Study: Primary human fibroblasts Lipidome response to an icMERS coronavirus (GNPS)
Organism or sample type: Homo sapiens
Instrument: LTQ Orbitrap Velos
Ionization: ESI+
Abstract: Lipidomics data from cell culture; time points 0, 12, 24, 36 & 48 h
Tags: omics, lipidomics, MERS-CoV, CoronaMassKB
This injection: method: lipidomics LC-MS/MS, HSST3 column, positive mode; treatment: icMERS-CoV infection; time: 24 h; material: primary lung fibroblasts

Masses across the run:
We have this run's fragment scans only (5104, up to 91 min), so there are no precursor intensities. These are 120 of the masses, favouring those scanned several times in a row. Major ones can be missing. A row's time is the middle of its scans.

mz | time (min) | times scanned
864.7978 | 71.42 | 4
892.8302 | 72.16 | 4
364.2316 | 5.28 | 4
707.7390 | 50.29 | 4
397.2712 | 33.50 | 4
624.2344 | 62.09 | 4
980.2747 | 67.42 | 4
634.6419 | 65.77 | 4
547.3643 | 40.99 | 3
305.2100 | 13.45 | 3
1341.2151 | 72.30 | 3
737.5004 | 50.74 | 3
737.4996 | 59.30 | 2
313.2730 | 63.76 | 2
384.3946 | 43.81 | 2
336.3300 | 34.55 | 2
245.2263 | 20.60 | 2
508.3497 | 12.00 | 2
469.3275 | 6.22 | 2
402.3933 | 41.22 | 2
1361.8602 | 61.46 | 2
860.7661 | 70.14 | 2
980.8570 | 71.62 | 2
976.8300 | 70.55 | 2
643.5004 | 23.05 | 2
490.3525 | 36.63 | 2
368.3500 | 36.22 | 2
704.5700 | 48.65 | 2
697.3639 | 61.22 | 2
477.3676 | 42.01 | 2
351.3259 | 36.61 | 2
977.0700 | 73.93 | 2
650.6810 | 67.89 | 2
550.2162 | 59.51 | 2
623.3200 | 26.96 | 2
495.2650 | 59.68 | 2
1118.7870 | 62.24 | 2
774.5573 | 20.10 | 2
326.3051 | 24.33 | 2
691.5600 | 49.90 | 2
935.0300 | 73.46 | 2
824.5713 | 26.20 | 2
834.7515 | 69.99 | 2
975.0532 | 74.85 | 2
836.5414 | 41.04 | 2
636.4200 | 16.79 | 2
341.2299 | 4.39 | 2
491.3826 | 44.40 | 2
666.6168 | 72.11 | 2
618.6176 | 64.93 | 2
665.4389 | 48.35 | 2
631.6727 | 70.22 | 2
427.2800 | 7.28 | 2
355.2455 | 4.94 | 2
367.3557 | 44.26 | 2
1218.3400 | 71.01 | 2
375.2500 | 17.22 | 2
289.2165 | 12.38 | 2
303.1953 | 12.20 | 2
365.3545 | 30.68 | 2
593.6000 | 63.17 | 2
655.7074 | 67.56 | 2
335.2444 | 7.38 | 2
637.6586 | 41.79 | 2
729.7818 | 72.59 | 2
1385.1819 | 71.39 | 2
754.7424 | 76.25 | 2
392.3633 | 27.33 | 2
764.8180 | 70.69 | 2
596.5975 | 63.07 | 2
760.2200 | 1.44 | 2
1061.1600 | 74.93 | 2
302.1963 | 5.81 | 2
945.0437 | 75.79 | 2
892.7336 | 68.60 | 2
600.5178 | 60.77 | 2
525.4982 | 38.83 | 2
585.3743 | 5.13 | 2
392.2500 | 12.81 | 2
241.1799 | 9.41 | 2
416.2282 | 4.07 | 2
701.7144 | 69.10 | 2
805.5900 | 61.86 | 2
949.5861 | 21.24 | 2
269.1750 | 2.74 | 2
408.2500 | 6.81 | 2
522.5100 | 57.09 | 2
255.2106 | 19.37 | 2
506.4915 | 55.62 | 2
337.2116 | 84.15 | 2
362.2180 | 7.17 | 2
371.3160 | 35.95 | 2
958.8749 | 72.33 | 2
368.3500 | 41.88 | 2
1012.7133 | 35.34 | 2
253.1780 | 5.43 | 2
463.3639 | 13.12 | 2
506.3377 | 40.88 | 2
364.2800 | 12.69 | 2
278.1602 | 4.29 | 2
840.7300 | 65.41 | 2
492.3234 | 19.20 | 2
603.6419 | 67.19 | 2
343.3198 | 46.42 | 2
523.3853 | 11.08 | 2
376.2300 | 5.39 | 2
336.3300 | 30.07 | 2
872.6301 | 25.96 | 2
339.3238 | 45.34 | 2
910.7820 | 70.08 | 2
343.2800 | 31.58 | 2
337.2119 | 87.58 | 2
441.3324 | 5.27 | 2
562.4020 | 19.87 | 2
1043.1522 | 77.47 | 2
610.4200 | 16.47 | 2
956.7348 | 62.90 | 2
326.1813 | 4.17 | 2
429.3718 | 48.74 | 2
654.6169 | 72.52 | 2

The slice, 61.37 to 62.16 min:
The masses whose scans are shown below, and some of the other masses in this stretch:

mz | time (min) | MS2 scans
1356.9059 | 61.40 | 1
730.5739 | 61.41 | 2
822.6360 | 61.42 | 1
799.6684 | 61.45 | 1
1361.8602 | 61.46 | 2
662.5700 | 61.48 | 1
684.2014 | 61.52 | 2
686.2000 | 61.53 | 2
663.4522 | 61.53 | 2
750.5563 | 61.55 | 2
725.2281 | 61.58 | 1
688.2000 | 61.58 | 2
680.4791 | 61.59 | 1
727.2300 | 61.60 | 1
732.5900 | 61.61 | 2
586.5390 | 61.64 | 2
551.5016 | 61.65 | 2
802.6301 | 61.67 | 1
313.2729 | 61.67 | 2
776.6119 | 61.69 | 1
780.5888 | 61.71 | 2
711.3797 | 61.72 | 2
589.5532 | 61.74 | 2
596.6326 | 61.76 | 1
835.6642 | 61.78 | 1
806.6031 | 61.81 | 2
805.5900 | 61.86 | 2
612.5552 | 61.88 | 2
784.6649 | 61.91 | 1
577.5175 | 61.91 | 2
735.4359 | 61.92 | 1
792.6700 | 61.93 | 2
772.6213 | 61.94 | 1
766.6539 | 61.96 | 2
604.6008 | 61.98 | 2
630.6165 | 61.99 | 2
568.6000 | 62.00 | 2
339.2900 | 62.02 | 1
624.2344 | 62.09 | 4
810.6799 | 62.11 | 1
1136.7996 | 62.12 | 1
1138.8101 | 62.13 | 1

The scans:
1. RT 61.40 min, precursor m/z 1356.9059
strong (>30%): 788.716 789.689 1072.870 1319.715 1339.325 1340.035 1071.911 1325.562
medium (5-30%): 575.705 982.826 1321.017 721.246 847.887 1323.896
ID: Ion formula probably C68H130N3O23+. Another ion of the same compound would help confirm this. Much of the strong signal is not assigned to this ion.

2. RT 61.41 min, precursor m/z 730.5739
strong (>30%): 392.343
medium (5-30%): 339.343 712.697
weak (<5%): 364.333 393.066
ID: Ion formula C41H81NO7P+; adduct and structure open. Likely class: Glycerophospholipids. This scan alone may not settle the call.

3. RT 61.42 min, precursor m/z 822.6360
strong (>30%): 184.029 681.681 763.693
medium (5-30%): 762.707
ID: Ion formula probably C48H89NO7P+. This scan alone may not settle the call.

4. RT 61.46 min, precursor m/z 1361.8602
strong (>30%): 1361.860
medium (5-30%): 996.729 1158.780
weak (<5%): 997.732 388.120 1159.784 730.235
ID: Ion C68H126N2NaO23+, likely [M+Na]+ of C68H126N2O23; structure open.
Peak formulas, by exact mass:
m/z 1158.780 C60H113NNaO18+
m/z 1361.860 precursor
Chance of each structure for C68H126N2O23 [M+Na]+:
Gb4Cer d18:1/24:0, CCCCCCCCCCCCCC=CC(O)C(COC1OC(CO)C(OC2OC(CO)C(OC3OC(CO)C(O)C(OC4OC(CO)C(O)C(O)C4NC(C)=O)C3O)C(O)C2O)C(O)C1O)NC(=O)CCCCCCCCCCCCCCCCCCCCCCC: 12%
not listed: 88%

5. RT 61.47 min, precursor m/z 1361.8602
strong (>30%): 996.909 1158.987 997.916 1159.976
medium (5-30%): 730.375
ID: [M+Na]+ of C68H126N2O23; a weak lead is CCCCCCCCCCCCCC=CC(O)C(COC1OC(CO)C(OC2OC(CO)C(OC3OC(CO)C(O)C(O)C3NC(C)=O)C(OC3OC(CO)C(O)C(O)C3O)C2O)C(O)C1O)NC(=O)CCCCCCCCCCCCCCCCCCCCCCC or something close to it. This scan alone may not settle the call.

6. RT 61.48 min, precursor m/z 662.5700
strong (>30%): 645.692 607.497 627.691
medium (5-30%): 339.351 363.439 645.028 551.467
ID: Ion formula probably C41H76NO5+. This scan alone may not settle the call. Much of the strong signal is not assigned to this ion.

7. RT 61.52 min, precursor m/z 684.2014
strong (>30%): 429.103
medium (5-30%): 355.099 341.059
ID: Likely siloxane background ion. This scan alone may not settle the call.

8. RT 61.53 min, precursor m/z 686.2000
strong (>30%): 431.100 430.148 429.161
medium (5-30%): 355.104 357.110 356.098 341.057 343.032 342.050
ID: Likely siloxane background ion. This scan alone may not settle the call.

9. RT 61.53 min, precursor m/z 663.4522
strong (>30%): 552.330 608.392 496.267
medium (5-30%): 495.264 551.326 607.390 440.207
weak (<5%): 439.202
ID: Ion formula C42H64O4P+; adduct and structure open. Much of the strong signal is not assigned to this ion.

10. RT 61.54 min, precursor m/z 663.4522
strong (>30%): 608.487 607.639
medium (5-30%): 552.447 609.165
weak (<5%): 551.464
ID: Ion formula C42H64O4P+; adduct and structure open. This scan alone may not settle the call. Much of the strong signal is not assigned to this ion.

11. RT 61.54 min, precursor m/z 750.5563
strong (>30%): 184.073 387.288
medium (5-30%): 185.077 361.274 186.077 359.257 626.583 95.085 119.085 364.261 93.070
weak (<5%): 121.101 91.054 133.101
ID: Low-mass fragments fit 119.085 C9H11+, 95.085 C7H11+, 93.070 C7H9+.

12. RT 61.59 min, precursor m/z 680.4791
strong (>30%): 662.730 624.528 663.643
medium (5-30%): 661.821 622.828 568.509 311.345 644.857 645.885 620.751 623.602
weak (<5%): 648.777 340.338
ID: Ion formula probably C42H67NO4P+. Another ion of the same compound would help confirm this.

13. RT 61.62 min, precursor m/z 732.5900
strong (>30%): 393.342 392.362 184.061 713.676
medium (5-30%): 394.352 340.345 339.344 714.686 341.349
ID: Ion formula probably C41H83NO7P+.

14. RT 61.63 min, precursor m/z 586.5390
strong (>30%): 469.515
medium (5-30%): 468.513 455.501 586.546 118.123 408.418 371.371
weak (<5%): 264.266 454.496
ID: Ion formula probably C35H72NO5+. This scan alone may not settle the call.

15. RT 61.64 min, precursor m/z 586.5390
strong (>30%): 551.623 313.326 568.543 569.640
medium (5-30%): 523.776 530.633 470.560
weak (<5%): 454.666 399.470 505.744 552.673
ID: Ion formula probably C35H72NO5+. This scan alone may not settle the call. Much of the strong signal is not assigned to this ion.

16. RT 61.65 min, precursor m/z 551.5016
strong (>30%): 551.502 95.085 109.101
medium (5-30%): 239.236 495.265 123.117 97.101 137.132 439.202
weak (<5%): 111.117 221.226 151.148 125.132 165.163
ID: Ion formula C35H67O4+; adduct and structure open. Likely class: Glycerolipids.
Peak formulas, by exact mass:
m/z 95.085 C7H11+
m/z 97.101 C7H13+
m/z 109.101 C8H13+
m/z 111.117 C8H15+
m/z 123.117 C9H15+
m/z 125.132 C9H17+
m/z 137.132 C10H17+
m/z 151.148 C11H19+
m/z 165.163 C12H21+
m/z 221.226 C16H29+
m/z 239.236 C16H31O+
m/z 551.502 precursor

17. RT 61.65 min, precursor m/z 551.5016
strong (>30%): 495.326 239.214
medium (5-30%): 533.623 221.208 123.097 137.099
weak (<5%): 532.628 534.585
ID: Ion formula C35H67O4+; adduct and structure open. This scan alone may not settle the call.

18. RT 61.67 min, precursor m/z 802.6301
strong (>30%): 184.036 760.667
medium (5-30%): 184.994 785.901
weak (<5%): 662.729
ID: Ion formula probably C45H89NO8P+. This scan alone may not settle the call.
Peak formulas, by exact mass:
m/z 184.036 C4H11NO5P+

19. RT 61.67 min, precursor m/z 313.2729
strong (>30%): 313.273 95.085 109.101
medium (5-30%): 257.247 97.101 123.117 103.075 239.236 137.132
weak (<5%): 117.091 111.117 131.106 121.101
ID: Probably MG 16:0, C19H38O4, as [M+H-H2O]+.
Peak formulas, by exact mass:
m/z 95.085 C7H11+
m/z 97.101 C7H13+
m/z 103.075 C5H11O2+
m/z 109.101 C8H13+
m/z 111.117 C8H15+
m/z 117.091 C6H13O2+ loss of C13H24O
m/z 121.101 C9H13+
m/z 123.117 C9H15+ loss of C10H22O3
m/z 131.106 C7H15O2+ loss of C12H22O
m/z 137.132 C10H17+ loss of C9H20O3
m/z 239.236 C16H31O+ loss of C3H6O2
m/z 257.247 C16H33O2+ loss of C3H4O
m/z 313.273 precursor

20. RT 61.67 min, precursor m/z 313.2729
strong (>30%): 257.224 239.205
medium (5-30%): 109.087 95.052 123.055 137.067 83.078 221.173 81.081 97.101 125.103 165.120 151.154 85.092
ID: Ion formula probably C19H37O3+.

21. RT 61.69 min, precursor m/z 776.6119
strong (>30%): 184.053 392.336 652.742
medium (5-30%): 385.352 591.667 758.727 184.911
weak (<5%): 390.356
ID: Tentatively the lipid PC 35:0 (C43H86NO8P, [M+H]+). This scan alone may not settle the call.
Peak formulas, by exact mass:
m/z 390.356 C22H48NO4+
m/z 392.336 C21H46NO5+

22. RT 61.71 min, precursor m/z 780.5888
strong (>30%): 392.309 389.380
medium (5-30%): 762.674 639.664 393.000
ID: Ion formula probably C45H83NO7P+. Likely class: Glycerophospholipids. This scan alone may not settle the call.
Peak formulas, by exact mass:
m/z 389.380 C27H49O+

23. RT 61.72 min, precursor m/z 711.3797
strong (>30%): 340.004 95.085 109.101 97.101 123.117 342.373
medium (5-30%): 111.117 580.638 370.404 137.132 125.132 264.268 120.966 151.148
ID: Low-mass fragments fit 151.148 C11H19+, 137.132 C10H17+, 125.132 C9H17+, 123.117 C9H15+, 111.117 C8H15+, 109.101 C8H13+, 97.101 C7H13+, 95.085 C7H11+.

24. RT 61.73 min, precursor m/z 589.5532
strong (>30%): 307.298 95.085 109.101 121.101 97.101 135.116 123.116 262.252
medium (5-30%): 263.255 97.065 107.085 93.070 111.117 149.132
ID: Ion C39H73O3+, likely [M+H]+ of C39H72O3; structure open.
Peak formulas, by exact mass:
m/z 93.070 C7H9+
m/z 95.085 C7H11+
m/z 97.065 C6H9O+
m/z 97.101 C7H13+
m/z 107.085 C8H11+
m/z 109.101 C8H13+
m/z 111.117 C8H15+
m/z 121.101 C9H13+
m/z 123.116 C9H15+
m/z 135.116 C10H15+
m/z 149.132 C11H17+
m/z 307.298 C21H39O+

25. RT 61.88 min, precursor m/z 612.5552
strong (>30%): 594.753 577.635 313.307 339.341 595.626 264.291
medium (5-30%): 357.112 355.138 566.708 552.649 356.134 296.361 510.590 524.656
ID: Ion formula probably C37H74NO5+. Much of the strong signal is not assigned to this ion.

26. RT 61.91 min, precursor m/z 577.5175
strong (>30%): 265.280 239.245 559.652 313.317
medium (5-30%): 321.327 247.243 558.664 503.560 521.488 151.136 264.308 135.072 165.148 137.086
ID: Ion formula probably C37H69O4+.

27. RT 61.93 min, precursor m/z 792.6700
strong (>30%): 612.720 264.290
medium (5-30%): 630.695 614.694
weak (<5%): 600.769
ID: Ion formula C48H90NO7+; adduct and structure open. This scan alone may not settle the call. Much of the strong signal is not assigned to this ion.

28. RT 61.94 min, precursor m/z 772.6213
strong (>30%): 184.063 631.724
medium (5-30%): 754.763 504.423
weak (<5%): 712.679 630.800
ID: Ion formula probably C44H87NO7P+. This scan alone may not settle the call. Much of the strong signal is not assigned to this ion.

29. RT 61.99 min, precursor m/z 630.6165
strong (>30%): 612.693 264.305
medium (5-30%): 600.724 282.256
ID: Ion formula C42H80NO2+; adduct and structure open. This scan alone may not settle the call. Much of the strong signal is not assigned to this ion.

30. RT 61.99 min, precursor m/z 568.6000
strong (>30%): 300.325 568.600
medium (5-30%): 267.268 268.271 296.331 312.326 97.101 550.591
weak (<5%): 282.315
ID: Ion formula probably C37H78NO2+. This scan alone may not settle the call.
Peak formulas, by exact mass:
m/z 97.101 C7H13+
m/z 267.268 C18H35O+
m/z 282.315 C19H40N+
m/z 296.331 C20H42N+
m/z 300.325 C19H42NO+
m/z 312.326 C20H42NO+
m/z 550.591 C37H76NO+ loss of H2O
m/z 568.600 precursor

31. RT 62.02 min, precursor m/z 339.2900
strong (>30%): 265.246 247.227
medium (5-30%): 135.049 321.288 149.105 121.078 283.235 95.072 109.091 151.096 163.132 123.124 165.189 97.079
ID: Ion formula probably C21H39O3+. This scan alone may not settle the call.

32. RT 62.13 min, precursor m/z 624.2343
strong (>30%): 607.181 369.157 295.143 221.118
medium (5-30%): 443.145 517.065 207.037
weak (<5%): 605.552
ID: Likely siloxane background ion. This scan alone may not settle the call.

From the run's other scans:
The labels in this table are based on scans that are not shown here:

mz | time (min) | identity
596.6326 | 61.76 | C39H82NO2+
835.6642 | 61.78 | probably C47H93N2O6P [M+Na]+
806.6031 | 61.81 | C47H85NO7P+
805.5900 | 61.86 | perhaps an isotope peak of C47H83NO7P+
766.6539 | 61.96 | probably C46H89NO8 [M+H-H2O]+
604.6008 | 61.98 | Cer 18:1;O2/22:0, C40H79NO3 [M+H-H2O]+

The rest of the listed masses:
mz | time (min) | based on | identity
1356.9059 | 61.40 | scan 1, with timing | probably [M+NH4]+ of the molecule that gives 1361.8602 (C68H126N2O23)
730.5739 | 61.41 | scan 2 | probably C41H81NO7P+
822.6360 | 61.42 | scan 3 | tentatively C48H89NO7P+
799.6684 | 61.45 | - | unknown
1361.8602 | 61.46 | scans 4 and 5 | tentatively CCCCCCCCCCCCCC=CC(O)C(COC1OC(CO)C(OC2OC(CO)C(OC3OC(CO)C(O)C(O)C3NC(C)=O)C(OC3OC(CO)C(O)C(O)C3O)C2O)C(O)C1O)NC(=O)CCCCCCCCCCCCCCCCCCCCCCC or an isomer, C68H126N2O23 [M+Na]+
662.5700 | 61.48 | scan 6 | tentatively C41H76NO5+ (the spectrum may be mixed)
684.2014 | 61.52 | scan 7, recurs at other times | probably a siloxane background ion (perhaps background, or a peak's tail)
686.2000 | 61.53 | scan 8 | probably a siloxane background ion
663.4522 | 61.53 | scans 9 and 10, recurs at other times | probably C42H64O4P+ (the spectrum may be mixed) (perhaps background, or a peak's tail)
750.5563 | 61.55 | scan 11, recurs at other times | unknown (perhaps background, or a peak's tail)
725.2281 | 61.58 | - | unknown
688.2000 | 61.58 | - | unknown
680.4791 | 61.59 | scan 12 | tentatively C42H67NO4P+
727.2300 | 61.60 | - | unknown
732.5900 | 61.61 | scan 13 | tentatively C41H83NO7P+
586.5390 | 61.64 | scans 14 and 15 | tentatively C35H72NO5+
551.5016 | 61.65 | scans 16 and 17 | C35H67O4+
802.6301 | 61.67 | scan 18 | tentatively C45H89NO8P+
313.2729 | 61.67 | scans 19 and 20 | likely MG 16:0, C19H38O4 [M+H-H2O]+
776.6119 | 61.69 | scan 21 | tentatively PC 35:0, C43H86NO8P [M+H]+
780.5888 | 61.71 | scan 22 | tentatively C45H83NO7P+
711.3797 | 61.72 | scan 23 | unknown
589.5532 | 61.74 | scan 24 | probably C39H72O3 [M+H]+
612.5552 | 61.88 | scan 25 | tentatively C37H74NO5+ (the spectrum may be mixed)
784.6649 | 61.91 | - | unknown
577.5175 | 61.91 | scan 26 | tentatively C37H69O4+
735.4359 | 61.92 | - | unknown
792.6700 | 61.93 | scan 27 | probably C48H90NO7+ (the spectrum may be mixed)
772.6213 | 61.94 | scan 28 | tentatively C44H87NO7P+ (the spectrum may be mixed)
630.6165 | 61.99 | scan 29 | probably C42H80NO2+ (the spectrum may be mixed)
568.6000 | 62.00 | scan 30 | tentatively C37H78NO2+
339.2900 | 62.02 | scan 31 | tentatively C21H39O3+
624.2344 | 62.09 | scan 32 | probably a siloxane background ion
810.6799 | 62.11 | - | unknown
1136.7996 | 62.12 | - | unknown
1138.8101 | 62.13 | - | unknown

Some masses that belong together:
- At 61.46 min, 2 masses probably come from one molecule, tentatively CCCCCCCCCCCCCC=CC(O)C(COC1OC(CO)C(OC2OC(CO)C(OC3OC(CO)C(O)C(O)C3NC(C)=O)C(OC3OC(CO)C(O)C(O)C3O)C2O)C(O)C1O)NC(=O)CCCCCCCCCCCCCCCCCCCCCCC or an isomer (C68H126N2O23): 1361.8602 [M+Na]+ and 1356.9059 [M+NH4]+.